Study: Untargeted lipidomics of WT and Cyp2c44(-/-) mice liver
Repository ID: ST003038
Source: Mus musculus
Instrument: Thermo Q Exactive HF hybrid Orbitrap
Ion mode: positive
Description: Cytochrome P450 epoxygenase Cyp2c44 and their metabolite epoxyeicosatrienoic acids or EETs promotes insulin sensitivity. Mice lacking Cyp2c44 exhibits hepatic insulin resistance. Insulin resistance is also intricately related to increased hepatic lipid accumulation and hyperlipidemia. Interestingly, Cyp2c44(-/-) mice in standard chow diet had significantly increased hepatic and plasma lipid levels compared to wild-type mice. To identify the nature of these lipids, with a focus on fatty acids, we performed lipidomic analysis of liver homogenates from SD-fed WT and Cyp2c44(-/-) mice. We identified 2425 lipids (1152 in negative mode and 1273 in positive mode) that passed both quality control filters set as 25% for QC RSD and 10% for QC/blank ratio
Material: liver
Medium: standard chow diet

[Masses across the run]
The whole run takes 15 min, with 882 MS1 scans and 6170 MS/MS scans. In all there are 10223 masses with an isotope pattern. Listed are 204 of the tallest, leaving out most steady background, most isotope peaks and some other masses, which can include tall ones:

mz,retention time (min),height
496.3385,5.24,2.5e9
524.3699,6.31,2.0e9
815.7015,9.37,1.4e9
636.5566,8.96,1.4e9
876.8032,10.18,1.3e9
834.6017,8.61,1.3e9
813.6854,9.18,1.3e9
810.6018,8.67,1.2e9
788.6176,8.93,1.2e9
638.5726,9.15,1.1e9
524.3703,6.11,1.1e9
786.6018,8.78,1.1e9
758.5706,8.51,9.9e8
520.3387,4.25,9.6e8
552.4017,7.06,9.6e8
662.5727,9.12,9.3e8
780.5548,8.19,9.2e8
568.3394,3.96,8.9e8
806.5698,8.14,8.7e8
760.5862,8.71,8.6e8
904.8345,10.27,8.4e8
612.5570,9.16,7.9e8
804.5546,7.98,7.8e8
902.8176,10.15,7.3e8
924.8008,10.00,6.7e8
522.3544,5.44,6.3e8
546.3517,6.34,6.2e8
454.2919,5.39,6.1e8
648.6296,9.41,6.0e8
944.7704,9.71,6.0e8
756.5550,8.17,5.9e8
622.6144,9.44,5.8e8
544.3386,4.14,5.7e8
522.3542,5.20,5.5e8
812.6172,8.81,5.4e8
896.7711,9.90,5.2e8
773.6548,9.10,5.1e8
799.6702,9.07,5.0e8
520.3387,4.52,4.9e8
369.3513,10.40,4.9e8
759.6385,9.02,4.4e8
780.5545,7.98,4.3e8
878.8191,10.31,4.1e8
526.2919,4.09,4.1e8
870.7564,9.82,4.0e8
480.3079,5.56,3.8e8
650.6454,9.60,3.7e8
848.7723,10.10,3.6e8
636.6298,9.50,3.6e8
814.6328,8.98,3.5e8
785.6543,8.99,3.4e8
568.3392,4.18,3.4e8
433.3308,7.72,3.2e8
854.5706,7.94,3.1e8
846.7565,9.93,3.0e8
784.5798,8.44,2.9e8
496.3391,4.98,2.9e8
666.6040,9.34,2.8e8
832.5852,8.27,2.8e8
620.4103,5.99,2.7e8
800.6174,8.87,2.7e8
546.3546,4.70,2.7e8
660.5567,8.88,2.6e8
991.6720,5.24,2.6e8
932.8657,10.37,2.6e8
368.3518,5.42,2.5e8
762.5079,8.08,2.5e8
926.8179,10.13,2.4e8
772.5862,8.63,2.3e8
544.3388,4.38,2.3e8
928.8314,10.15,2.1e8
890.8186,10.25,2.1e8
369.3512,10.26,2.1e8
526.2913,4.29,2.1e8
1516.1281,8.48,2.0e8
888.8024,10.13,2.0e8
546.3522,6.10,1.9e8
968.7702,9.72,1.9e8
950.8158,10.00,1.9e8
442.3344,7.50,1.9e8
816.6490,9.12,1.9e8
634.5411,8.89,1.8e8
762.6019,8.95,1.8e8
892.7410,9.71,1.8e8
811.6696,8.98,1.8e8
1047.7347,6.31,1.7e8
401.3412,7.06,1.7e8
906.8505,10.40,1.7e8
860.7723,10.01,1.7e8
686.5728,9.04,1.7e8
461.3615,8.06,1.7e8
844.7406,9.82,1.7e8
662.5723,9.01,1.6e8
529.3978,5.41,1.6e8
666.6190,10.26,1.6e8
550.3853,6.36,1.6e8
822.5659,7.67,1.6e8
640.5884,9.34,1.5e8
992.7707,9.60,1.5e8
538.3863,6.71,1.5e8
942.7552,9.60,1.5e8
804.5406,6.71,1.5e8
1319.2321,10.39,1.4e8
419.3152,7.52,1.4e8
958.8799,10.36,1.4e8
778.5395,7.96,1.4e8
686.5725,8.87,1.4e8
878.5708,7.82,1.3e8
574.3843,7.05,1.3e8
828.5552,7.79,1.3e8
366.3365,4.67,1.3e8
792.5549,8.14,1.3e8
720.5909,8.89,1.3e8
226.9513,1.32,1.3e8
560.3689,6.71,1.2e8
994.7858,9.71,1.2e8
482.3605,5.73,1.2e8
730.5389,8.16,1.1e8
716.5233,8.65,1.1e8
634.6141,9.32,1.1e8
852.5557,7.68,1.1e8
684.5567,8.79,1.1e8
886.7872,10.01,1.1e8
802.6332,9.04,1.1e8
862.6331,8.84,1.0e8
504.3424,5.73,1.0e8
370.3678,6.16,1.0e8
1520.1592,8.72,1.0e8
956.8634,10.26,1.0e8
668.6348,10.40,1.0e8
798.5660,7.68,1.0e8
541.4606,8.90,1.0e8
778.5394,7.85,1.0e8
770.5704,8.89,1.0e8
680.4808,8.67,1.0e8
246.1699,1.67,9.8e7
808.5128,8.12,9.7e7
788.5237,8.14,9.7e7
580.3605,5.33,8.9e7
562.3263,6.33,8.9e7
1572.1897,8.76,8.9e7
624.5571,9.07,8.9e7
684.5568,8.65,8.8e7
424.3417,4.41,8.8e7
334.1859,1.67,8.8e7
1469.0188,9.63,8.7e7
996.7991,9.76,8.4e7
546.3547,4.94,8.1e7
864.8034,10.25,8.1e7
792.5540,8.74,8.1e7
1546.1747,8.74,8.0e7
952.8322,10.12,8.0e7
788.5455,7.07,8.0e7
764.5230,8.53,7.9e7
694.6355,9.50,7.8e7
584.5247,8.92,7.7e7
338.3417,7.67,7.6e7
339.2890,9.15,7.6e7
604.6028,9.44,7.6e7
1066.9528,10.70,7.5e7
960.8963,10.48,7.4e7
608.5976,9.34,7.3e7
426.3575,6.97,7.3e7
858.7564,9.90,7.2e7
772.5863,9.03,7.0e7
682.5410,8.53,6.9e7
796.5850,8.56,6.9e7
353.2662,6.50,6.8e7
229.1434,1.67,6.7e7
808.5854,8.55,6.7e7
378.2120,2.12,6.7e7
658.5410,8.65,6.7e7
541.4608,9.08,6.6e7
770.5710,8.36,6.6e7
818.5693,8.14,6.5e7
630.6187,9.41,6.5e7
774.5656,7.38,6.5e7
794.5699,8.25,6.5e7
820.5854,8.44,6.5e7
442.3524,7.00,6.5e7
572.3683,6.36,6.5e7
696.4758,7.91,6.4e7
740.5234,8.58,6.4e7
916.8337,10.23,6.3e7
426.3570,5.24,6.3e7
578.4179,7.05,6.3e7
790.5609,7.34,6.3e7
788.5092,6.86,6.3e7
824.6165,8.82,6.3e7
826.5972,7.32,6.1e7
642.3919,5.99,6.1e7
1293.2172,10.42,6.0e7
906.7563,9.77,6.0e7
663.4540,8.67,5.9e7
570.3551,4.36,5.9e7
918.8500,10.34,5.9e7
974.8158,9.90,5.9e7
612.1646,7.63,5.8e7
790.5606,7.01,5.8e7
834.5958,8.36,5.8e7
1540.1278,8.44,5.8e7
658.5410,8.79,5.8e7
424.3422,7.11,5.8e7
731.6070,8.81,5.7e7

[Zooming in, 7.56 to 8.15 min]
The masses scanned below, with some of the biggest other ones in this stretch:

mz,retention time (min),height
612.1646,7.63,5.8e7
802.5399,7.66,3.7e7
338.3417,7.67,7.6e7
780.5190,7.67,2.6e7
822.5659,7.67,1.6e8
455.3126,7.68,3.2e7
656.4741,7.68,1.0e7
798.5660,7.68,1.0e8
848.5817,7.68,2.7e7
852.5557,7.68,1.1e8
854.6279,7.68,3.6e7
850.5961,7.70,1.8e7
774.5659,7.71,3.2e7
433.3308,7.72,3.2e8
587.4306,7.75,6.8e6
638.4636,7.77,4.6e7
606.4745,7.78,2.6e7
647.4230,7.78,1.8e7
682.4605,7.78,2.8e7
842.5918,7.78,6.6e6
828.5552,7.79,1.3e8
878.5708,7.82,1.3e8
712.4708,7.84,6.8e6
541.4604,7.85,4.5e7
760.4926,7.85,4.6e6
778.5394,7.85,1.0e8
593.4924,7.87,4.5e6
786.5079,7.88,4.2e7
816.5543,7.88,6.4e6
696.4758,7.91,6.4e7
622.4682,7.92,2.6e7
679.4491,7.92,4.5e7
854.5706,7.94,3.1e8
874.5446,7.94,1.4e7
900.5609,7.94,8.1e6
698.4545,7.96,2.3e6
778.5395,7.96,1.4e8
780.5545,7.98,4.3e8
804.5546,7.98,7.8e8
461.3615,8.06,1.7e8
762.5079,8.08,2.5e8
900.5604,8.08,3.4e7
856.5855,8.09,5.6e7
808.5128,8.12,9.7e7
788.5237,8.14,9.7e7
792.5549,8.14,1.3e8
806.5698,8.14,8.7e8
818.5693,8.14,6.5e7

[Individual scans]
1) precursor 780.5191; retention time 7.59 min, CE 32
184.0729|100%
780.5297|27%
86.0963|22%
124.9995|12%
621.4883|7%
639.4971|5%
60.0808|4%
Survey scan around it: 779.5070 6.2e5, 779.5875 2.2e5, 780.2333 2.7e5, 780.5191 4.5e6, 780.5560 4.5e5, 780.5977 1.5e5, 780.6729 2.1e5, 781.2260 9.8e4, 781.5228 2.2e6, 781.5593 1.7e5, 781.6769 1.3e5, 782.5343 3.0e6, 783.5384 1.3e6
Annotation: Composition C43H75NO9P+; not identified further. Confidence 0.93. Class: Glycerophospholipids. This scan alone may not settle the call.
Peak formulas, by exact mass: 60.0808: C3H10N+; 86.0963: C5H12N+; 124.9995: C2H6O4P+; 184.0729: C5H15NO4P+; 639.4971: C41H67O5+

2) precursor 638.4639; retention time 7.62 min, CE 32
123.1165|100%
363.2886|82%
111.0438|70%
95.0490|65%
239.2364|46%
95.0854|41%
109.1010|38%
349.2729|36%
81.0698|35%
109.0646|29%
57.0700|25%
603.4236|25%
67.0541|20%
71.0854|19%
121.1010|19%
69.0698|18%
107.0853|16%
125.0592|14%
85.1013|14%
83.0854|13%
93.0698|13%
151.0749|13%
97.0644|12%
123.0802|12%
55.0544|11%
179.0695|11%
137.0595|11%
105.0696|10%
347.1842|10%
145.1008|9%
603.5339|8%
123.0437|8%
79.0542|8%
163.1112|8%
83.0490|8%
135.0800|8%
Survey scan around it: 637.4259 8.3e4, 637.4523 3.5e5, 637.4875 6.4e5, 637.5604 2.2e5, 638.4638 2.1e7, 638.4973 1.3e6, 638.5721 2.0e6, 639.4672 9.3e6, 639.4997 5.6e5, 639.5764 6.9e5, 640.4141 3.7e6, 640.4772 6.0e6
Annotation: Likely formula C36H60O8 ([M+NH4]+, ion C36H64NO8+). Confidence 0.83.
Peak formulas, by exact mass: 55.0544: C4H7+; 57.0700: C4H9+; 67.0541: C5H7+; 69.0698: C5H9+; 71.0854: C5H11+; 79.0542: C6H7+; 81.0698: C6H9+; 83.0490: C5H7O+; 83.0854: C6H11+; 85.1013: C6H13+; 93.0698: C7H9+; 95.0490: C6H7O+; 95.0854: C7H11+; 97.0644: C6H9O+; 105.0696: C8H9+; 107.0853: C8H11+; 109.0646: C7H9O+; 109.1010: C8H13+; 111.0438: C6H7O2+; 123.0437: C7H7O2+; 125.0592: C7H9O2+; 135.0800: C9H11O+; 137.0595: C8H9O2+; 145.1008: C11H13+; 151.0749: C9H11O2+; 163.1112: C11H15O+; 179.0695: C10H11O3+; 239.2364: C16H31O+; 347.1842: C20H27O5+; 349.2729: C22H37O3+; 363.2886: C23H39O3+; 603.4236: C36H59O7+ loss of H2O + NH3

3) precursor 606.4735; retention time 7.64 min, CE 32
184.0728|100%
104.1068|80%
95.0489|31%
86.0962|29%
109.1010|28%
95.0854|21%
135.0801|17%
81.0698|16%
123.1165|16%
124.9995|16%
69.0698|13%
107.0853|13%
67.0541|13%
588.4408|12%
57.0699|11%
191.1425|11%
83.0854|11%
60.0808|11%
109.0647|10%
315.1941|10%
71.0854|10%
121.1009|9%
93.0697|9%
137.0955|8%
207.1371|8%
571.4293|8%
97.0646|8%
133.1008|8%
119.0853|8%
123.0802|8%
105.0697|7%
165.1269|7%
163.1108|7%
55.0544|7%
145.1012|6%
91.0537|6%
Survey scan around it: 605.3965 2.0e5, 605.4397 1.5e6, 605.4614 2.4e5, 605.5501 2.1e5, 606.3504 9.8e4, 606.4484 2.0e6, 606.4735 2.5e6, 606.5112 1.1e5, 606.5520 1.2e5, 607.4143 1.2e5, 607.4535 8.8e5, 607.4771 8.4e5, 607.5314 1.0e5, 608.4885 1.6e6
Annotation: Low-mass fragments fit 145.1012 C11H13+, 133.1008 C10H13+, 119.0853 C9H11+, 109.1010 C8H13+, 107.0853 C8H11+, 105.0697 C8H9+, 104.1068 C5H14NO+, 95.0854 C7H11+, 93.0697 C7H9+, 91.0537 C7H7+, 86.0962 C5H12N+, 83.0854 C6H11+, 81.0698 C6H9+, 71.0854 C5H11+, 69.0698 C5H9+, 67.0541 C5H7+, 60.0808 C3H10N+, 57.0699 C4H9+, 55.0544 C4H7+. Often a marker: 104.1068 (choline); isomers are possible. Formula: undetermined. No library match.

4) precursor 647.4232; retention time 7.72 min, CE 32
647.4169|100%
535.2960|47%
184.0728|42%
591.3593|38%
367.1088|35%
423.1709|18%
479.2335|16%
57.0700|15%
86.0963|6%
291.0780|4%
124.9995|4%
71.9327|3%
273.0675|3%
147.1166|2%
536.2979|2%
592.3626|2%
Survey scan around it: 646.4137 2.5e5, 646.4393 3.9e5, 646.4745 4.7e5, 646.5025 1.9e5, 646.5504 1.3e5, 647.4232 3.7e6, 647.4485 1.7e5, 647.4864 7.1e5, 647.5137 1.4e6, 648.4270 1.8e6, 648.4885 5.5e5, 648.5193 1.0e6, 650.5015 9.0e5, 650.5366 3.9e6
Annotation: Losses from the precursor: C4H8 to 591.3593. Low-mass fragments fit 147.1166 C11H15+, 86.0963 C5H12N+, 57.0700 C4H9+. Formula: undetermined. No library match.

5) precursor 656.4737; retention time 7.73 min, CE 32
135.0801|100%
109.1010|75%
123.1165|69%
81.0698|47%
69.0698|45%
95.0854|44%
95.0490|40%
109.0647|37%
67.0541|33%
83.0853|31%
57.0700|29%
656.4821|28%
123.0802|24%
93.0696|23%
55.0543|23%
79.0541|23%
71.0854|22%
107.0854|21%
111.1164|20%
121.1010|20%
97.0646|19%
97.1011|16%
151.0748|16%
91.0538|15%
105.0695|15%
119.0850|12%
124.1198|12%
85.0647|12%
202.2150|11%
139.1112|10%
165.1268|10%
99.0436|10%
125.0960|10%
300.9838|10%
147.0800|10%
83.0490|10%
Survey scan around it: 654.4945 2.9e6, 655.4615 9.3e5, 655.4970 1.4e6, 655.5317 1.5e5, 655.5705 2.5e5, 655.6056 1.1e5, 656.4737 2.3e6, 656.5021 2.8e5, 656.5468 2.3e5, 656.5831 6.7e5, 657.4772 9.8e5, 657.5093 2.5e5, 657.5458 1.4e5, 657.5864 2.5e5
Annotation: Ion formula probably C36H66NO9+. Confidence 0.71.
Peak formulas, by exact mass: 55.0543: C4H7+; 57.0700: C4H9+; 67.0541: C5H7+; 69.0698: C5H9+; 71.0854: C5H11+; 79.0541: C6H7+; 81.0698: C6H9+; 83.0490: C5H7O+; 83.0853: C6H11+; 85.0647: C5H9O+; 91.0538: C7H7+; 93.0696: C7H9+; 95.0490: C6H7O+; 95.0854: C7H11+; 97.0646: C6H9O+; 97.1011: C7H13+; 99.0436: C5H7O2+; 105.0695: C8H9+; 107.0854: C8H11+; 109.0647: C7H9O+; 109.1010: C8H13+; 111.1164: C8H15+; 119.0850: C9H11+; 125.0960: C8H13O+; 135.0801: C9H11O+; 139.1112: C9H15O+; 147.0800: C10H11O+; 151.0748: C9H11O2+; 165.1268: C11H17O+; 202.2150: C12H28NO+

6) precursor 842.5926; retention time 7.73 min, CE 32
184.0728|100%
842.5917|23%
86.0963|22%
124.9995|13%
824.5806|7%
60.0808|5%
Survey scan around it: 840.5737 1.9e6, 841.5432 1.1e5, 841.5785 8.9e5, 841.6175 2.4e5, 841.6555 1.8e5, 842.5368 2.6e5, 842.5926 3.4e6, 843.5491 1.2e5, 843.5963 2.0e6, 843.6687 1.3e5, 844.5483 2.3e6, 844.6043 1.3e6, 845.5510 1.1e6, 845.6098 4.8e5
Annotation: A weak lead: PC 38:4;O2, C46H84NO10P, [M+H]+. Confidence 0.68.
Peak formulas, by exact mass: 60.0808: C3H10N+; 86.0963: C5H12N+; 124.9995: C2H6O4P+; 184.0728: C5H15NO4P+; 824.5806: C46H83NO9P+ loss of H2O; 842.5917: precursor

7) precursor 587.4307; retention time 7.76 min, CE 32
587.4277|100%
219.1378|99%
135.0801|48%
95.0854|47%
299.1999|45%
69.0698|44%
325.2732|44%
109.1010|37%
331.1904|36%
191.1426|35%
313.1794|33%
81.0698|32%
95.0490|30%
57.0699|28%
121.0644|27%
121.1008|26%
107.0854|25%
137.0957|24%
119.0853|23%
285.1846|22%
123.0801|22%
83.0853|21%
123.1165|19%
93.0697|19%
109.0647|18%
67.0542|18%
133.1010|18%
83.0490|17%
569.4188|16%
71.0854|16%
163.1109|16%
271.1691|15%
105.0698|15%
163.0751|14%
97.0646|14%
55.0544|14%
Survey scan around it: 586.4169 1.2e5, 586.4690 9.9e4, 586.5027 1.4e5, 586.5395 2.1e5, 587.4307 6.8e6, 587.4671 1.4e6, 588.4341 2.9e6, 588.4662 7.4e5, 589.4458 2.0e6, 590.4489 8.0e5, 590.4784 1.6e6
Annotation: Ion formula probably C36H59O6+. Confidence 0.87.
Peak formulas, by exact mass: 55.0544: C4H7+; 57.0699: C4H9+; 67.0542: C5H7+; 69.0698: C5H9+; 71.0854: C5H11+; 81.0698: C6H9+; 83.0490: C5H7O+; 83.0853: C6H11+; 93.0697: C7H9+; 95.0490: C6H7O+; 95.0854: C7H11+; 97.0646: C6H9O+; 105.0698: C8H9+; 107.0854: C8H11+; 109.0647: C7H9O+; 109.1010: C8H13+; 119.0853: C9H11+; 121.0644: C8H9O+; 133.1010: C10H13+; 135.0801: C9H11O+; 137.0957: C9H13O+; 163.0751: C10H11O2+; 163.1109: C11H15O+; 191.1426: C13H19O+; 219.1378: C14H19O2+; 271.1691: C18H23O2+; 285.1846: C19H25O2+; 299.1999: C20H27O2+; 313.1794: C20H25O3+; 325.2732: C20H37O3+; 331.1904: C20H27O4+; 569.4188: C36H57O5+ loss of H2O; 587.4277: precursor

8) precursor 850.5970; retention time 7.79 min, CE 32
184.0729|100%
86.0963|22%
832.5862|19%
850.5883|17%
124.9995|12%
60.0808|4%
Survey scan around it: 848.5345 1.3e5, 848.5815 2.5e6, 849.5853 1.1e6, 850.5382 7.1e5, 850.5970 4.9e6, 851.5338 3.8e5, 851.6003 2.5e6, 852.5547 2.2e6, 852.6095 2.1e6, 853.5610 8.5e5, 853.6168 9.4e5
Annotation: A weak lead: PC 40:6;O, C48H84NO9P, [M+H]+. Confidence 0.67.
Peak formulas, by exact mass: 60.0808: C3H10N+; 86.0963: C5H12N+; 124.9995: C2H6O4P+; 184.0729: C5H15NO4P+; 832.5862: C48H83NO8P+ loss of H2O; 850.5883: precursor

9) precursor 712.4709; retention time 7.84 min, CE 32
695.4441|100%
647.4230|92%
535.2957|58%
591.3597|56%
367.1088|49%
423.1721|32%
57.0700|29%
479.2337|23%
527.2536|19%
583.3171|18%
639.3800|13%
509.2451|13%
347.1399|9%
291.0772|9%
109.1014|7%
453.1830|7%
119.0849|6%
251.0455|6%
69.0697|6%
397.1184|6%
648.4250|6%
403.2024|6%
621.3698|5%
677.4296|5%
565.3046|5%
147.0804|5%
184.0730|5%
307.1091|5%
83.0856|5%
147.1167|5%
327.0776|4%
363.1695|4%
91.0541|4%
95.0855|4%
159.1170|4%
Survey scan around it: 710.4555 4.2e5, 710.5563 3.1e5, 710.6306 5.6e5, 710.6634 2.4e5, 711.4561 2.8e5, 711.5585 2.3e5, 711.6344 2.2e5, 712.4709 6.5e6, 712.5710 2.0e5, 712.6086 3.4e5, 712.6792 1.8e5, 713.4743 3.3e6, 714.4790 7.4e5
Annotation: Losses from the precursor: NH3 to 695.4441. Low-mass fragments fit 119.0849 C9H11+, 109.1014 C8H13+, 69.0697 C5H9+, 57.0700 C4H9+. Formula: undetermined. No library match.

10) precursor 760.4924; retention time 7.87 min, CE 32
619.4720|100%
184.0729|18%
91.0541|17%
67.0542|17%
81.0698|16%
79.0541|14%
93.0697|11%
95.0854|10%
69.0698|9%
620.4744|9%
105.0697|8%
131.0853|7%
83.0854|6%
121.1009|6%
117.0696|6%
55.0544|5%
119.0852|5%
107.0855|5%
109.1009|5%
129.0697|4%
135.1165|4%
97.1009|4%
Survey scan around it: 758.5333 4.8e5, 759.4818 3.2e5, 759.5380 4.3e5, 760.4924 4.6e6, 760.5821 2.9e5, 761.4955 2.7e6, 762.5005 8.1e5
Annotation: Composition C43H71NO8P+; not identified further. Confidence 0.96. Class: Glycerophospholipids.
Peak formulas, by exact mass: 55.0544: C4H7+; 67.0542: C5H7+; 69.0698: C5H9+; 79.0541: C6H7+; 81.0698: C6H9+; 83.0854: C6H11+; 91.0541: C7H7+; 93.0697: C7H9+; 95.0854: C7H11+; 97.1009: C7H13+; 105.0697: C8H9+; 107.0855: C8H11+; 109.1009: C8H13+; 117.0696: C9H9+; 119.0852: C9H11+; 129.0697: C10H9+; 131.0853: C10H11+; 135.1165: C10H15+; 184.0729: C5H15NO4P+; 619.4720: C41H63O4+

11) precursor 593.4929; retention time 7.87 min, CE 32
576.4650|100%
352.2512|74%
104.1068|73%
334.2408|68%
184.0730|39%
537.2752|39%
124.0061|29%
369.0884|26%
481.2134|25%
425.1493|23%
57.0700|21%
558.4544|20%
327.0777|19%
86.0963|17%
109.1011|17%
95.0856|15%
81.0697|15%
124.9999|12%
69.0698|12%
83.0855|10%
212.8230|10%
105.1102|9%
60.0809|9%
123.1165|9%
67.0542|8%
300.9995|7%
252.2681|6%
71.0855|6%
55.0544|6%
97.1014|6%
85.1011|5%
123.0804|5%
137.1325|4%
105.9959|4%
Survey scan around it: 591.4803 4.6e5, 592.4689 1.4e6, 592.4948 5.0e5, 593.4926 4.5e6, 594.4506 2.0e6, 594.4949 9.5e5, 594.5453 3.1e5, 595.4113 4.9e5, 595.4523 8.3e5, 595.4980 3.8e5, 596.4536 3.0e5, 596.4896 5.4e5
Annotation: Losses from the precursor: NH3 to 576.4650, H2O + NH3 to 558.4544. Formula candidates: C32H69N2O5S+, score 0.69. Under C32H69N2O5S+: assigned ions: 576.4650 C32H66NO5S+, 558.4544 C32H64NO4S+, 352.2512 C17H38NO4S+, 334.2408 C17H36NO3S+, 252.2681 C17H34N+, 137.1325 C10H17+, 124.0061 C2H6NO3S+, 109.1011 C8H13+, 105.9959 C2H4NO2S+, 104.1068 C5H14NO+, 97.1014 C7H13+, 95.0856 C7H11+, 86.0963 C5H12N+, 85.1011 C6H13+, 83.0855 C6H11+, 81.0697 C6H9+, 71.0855 C5H11+, 69.0698 C5H9+, 67.0542 C5H7+, 60.0809 C3H10N+, 57.0700 C4H9+, 55.0544 C4H7+. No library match.

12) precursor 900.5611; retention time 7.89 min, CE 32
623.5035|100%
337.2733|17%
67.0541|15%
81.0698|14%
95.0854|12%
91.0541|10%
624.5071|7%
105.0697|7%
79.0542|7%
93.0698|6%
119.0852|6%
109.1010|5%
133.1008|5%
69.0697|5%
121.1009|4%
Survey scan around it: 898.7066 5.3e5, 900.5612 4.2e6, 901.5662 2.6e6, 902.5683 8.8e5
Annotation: A weak lead: PI 38:6, C47H79O13P, [M+NH4]+. Confidence 0.54.
Peak formulas, by exact mass: 67.0541: C5H7+; 69.0697: C5H9+; 79.0542: C6H7+; 81.0698: C6H9+; 91.0541: C7H7+; 93.0698: C7H9+; 95.0854: C7H11+; 105.0697: C8H9+; 109.1010: C8H13+; 119.0852: C9H11+; 133.1008: C10H13+; 337.2733: C21H37O3+

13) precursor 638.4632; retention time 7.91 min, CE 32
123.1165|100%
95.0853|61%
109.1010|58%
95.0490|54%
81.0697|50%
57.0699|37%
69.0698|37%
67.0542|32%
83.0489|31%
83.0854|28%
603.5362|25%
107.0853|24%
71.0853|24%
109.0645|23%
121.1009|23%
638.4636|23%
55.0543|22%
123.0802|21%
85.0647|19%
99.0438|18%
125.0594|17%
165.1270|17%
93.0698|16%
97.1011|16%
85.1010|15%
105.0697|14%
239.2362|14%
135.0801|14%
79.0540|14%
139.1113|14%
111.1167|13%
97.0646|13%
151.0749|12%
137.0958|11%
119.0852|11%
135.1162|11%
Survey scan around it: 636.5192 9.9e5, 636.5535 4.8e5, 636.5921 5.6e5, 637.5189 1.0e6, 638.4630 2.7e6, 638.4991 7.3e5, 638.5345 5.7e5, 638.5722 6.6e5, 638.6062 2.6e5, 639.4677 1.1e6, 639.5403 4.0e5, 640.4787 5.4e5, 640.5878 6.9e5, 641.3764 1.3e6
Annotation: Likely formula C36H60O8 ([M+NH4]+, ion C36H64NO8+). Confidence 0.81.
Peak formulas, by exact mass: 55.0543: C4H7+; 57.0699: C4H9+; 67.0542: C5H7+; 69.0698: C5H9+; 71.0853: C5H11+; 79.0540: C6H7+; 81.0697: C6H9+; 83.0489: C5H7O+; 83.0854: C6H11+; 85.0647: C5H9O+; 85.1010: C6H13+; 93.0698: C7H9+; 95.0490: C6H7O+; 95.0853: C7H11+; 97.0646: C6H9O+; 97.1011: C7H13+; 99.0438: C5H7O2+; 105.0697: C8H9+; 107.0853: C8H11+; 109.0645: C7H9O+; 109.1010: C8H13+; 111.1167: C8H15+; 119.0852: C9H11+; 125.0594: C7H9O2+; 135.0801: C9H11O+; 135.1162: C10H15+; 137.0958: C9H13O+; 139.1113: C9H15O+; 151.0749: C9H11O2+; 165.1270: C11H17O+; 239.2362: C16H31O+; 638.4636: precursor

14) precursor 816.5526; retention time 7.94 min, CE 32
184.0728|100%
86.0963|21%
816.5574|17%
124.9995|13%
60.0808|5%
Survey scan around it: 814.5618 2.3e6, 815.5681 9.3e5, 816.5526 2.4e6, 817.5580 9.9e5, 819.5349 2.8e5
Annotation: Ion formula probably C47H79NO8P+. The call may need more than this one scan. Confidence 0.76.
Peak formulas, by exact mass: 60.0808: C3H10N+; 86.0963: C5H12N+; 124.9995: C2H6O4P+; 184.0728: C5H15NO4P+; 816.5574: precursor

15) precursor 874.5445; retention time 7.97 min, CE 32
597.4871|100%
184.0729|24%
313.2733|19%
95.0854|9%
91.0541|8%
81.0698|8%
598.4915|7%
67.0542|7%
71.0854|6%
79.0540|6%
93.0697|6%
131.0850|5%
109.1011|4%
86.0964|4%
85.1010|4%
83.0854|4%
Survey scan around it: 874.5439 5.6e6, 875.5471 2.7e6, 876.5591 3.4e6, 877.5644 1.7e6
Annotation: Ion formula probably C45H81NO13P+. Confidence 0.60.
Peak formulas, by exact mass: 67.0542: C5H7+; 71.0854: C5H11+; 79.0540: C6H7+; 81.0698: C6H9+; 83.0854: C6H11+; 85.1010: C6H13+; 91.0541: C7H7+; 93.0697: C7H9+; 95.0854: C7H11+; 109.1011: C8H13+; 131.0850: C10H11+; 184.0729: C5H15NO4P+; 313.2733: C19H37O3+

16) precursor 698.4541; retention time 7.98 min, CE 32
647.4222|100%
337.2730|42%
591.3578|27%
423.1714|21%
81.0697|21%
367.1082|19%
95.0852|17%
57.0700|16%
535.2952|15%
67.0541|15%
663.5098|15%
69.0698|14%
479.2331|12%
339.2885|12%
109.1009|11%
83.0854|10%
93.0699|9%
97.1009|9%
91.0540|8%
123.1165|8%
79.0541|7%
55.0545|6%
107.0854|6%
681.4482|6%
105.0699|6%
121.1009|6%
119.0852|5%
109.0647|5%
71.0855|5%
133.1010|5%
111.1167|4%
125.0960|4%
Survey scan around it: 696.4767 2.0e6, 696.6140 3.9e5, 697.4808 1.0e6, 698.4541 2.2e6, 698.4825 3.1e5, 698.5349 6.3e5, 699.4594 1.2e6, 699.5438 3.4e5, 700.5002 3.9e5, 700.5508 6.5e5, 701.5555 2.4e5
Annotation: Low-mass fragments fit 119.0852 C9H11+, 109.1009 C8H13+, 107.0854 C8H11+, 105.0699 C8H9+, 97.1009 C7H13+, 95.0852 C7H11+, 93.0699 C7H9+, 91.0540 C7H7+, 83.0854 C6H11+, 81.0697 C6H9+, 79.0541 C6H7+, 69.0698 C5H9+, 67.0541 C5H7+, 57.0700 C4H9+, 55.0545 C4H7+. Formula: undetermined. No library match.

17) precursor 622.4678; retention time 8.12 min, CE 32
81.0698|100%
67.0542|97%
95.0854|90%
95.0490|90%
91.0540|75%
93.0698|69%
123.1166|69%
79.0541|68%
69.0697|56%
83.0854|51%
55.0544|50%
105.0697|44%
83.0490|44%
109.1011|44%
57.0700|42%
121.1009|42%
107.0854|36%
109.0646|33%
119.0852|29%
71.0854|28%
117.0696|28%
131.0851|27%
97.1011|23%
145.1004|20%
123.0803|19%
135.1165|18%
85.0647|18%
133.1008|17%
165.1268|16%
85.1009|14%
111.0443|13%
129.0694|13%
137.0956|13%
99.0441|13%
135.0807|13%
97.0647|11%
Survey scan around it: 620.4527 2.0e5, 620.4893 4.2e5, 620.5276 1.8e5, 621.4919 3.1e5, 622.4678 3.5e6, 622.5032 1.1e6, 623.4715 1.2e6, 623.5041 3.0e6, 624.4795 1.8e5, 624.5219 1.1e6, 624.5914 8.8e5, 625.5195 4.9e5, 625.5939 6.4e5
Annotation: Ion formula probably C36H64NO7+. Confidence 0.74.
Peak formulas, by exact mass: 55.0544: C4H7+; 57.0700: C4H9+; 67.0542: C5H7+; 69.0697: C5H9+; 71.0854: C5H11+; 79.0541: C6H7+; 81.0698: C6H9+; 83.0490: C5H7O+; 83.0854: C6H11+; 85.0647: C5H9O+; 85.1009: C6H13+; 91.0540: C7H7+; 93.0698: C7H9+; 95.0490: C6H7O+; 95.0854: C7H11+; 97.0647: C6H9O+; 97.1011: C7H13+; 99.0441: C5H7O2+; 105.0697: C8H9+; 107.0854: C8H11+; 109.0646: C7H9O+; 109.1011: C8H13+; 111.0443: C6H7O2+; 117.0696: C9H9+; 119.0852: C9H11+; 129.0694: C10H9+; 131.0851: C10H11+; 133.1008: C10H13+; 135.0807: C9H11O+; 135.1165: C10H15+; 137.0956: C9H13O+; 145.1004: C11H13+; 165.1268: C11H17O+

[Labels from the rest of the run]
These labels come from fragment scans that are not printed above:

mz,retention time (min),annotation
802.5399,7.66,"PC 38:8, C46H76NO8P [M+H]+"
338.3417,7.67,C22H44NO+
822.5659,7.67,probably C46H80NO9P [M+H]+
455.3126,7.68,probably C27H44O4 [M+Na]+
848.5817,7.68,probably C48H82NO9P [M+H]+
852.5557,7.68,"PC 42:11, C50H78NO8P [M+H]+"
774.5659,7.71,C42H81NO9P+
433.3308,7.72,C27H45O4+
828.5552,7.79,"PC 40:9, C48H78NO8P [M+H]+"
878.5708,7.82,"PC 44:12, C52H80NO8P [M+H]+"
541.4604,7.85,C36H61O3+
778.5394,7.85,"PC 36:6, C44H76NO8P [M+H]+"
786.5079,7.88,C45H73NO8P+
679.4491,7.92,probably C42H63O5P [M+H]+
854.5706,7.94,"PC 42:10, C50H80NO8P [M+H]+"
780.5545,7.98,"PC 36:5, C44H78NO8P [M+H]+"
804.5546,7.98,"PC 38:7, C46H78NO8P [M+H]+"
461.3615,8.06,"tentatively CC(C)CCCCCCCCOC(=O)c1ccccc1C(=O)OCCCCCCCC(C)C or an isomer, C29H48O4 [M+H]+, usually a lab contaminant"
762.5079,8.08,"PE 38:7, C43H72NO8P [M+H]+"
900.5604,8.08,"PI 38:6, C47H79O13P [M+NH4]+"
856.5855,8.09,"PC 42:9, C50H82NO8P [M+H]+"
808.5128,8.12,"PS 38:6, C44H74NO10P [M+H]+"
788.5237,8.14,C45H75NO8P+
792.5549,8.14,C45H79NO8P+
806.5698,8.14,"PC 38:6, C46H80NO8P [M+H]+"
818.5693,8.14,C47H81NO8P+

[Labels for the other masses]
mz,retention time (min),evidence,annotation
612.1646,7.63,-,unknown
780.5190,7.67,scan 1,probably C43H75NO9P+
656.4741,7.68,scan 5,tentatively C36H66NO9+
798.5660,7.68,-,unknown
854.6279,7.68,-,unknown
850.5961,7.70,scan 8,"tentatively PC 40:6;O, C48H84NO9P [M+H]+"
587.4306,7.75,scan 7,tentatively C36H59O6+
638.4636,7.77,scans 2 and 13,probably C36H60O8 [M+NH4]+
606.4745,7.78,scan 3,unknown
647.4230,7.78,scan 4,unknown
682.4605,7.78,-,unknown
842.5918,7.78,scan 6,"tentatively PC 38:4;O2, C46H84NO10P [M+H]+"
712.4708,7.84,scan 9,unknown
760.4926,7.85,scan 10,C43H71NO8P+
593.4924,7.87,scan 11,unknown
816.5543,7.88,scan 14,tentatively C47H79NO8P+
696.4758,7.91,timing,probably [M+NH4]+ of the molecule that gives 679.4491 (C42H63O5P)
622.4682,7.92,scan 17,tentatively C36H64NO7+
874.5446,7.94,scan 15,tentatively C45H81NO13P+
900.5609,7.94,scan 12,"tentatively PI 38:6, C47H79O13P [M+NH4]+"
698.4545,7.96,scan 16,unknown
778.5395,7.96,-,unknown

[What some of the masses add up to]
- At 7.92 min, 2 masses probably come from one molecule, C42H63O5P: 679.4491 [M+H]+ and 696.4758 [M+NH4]+.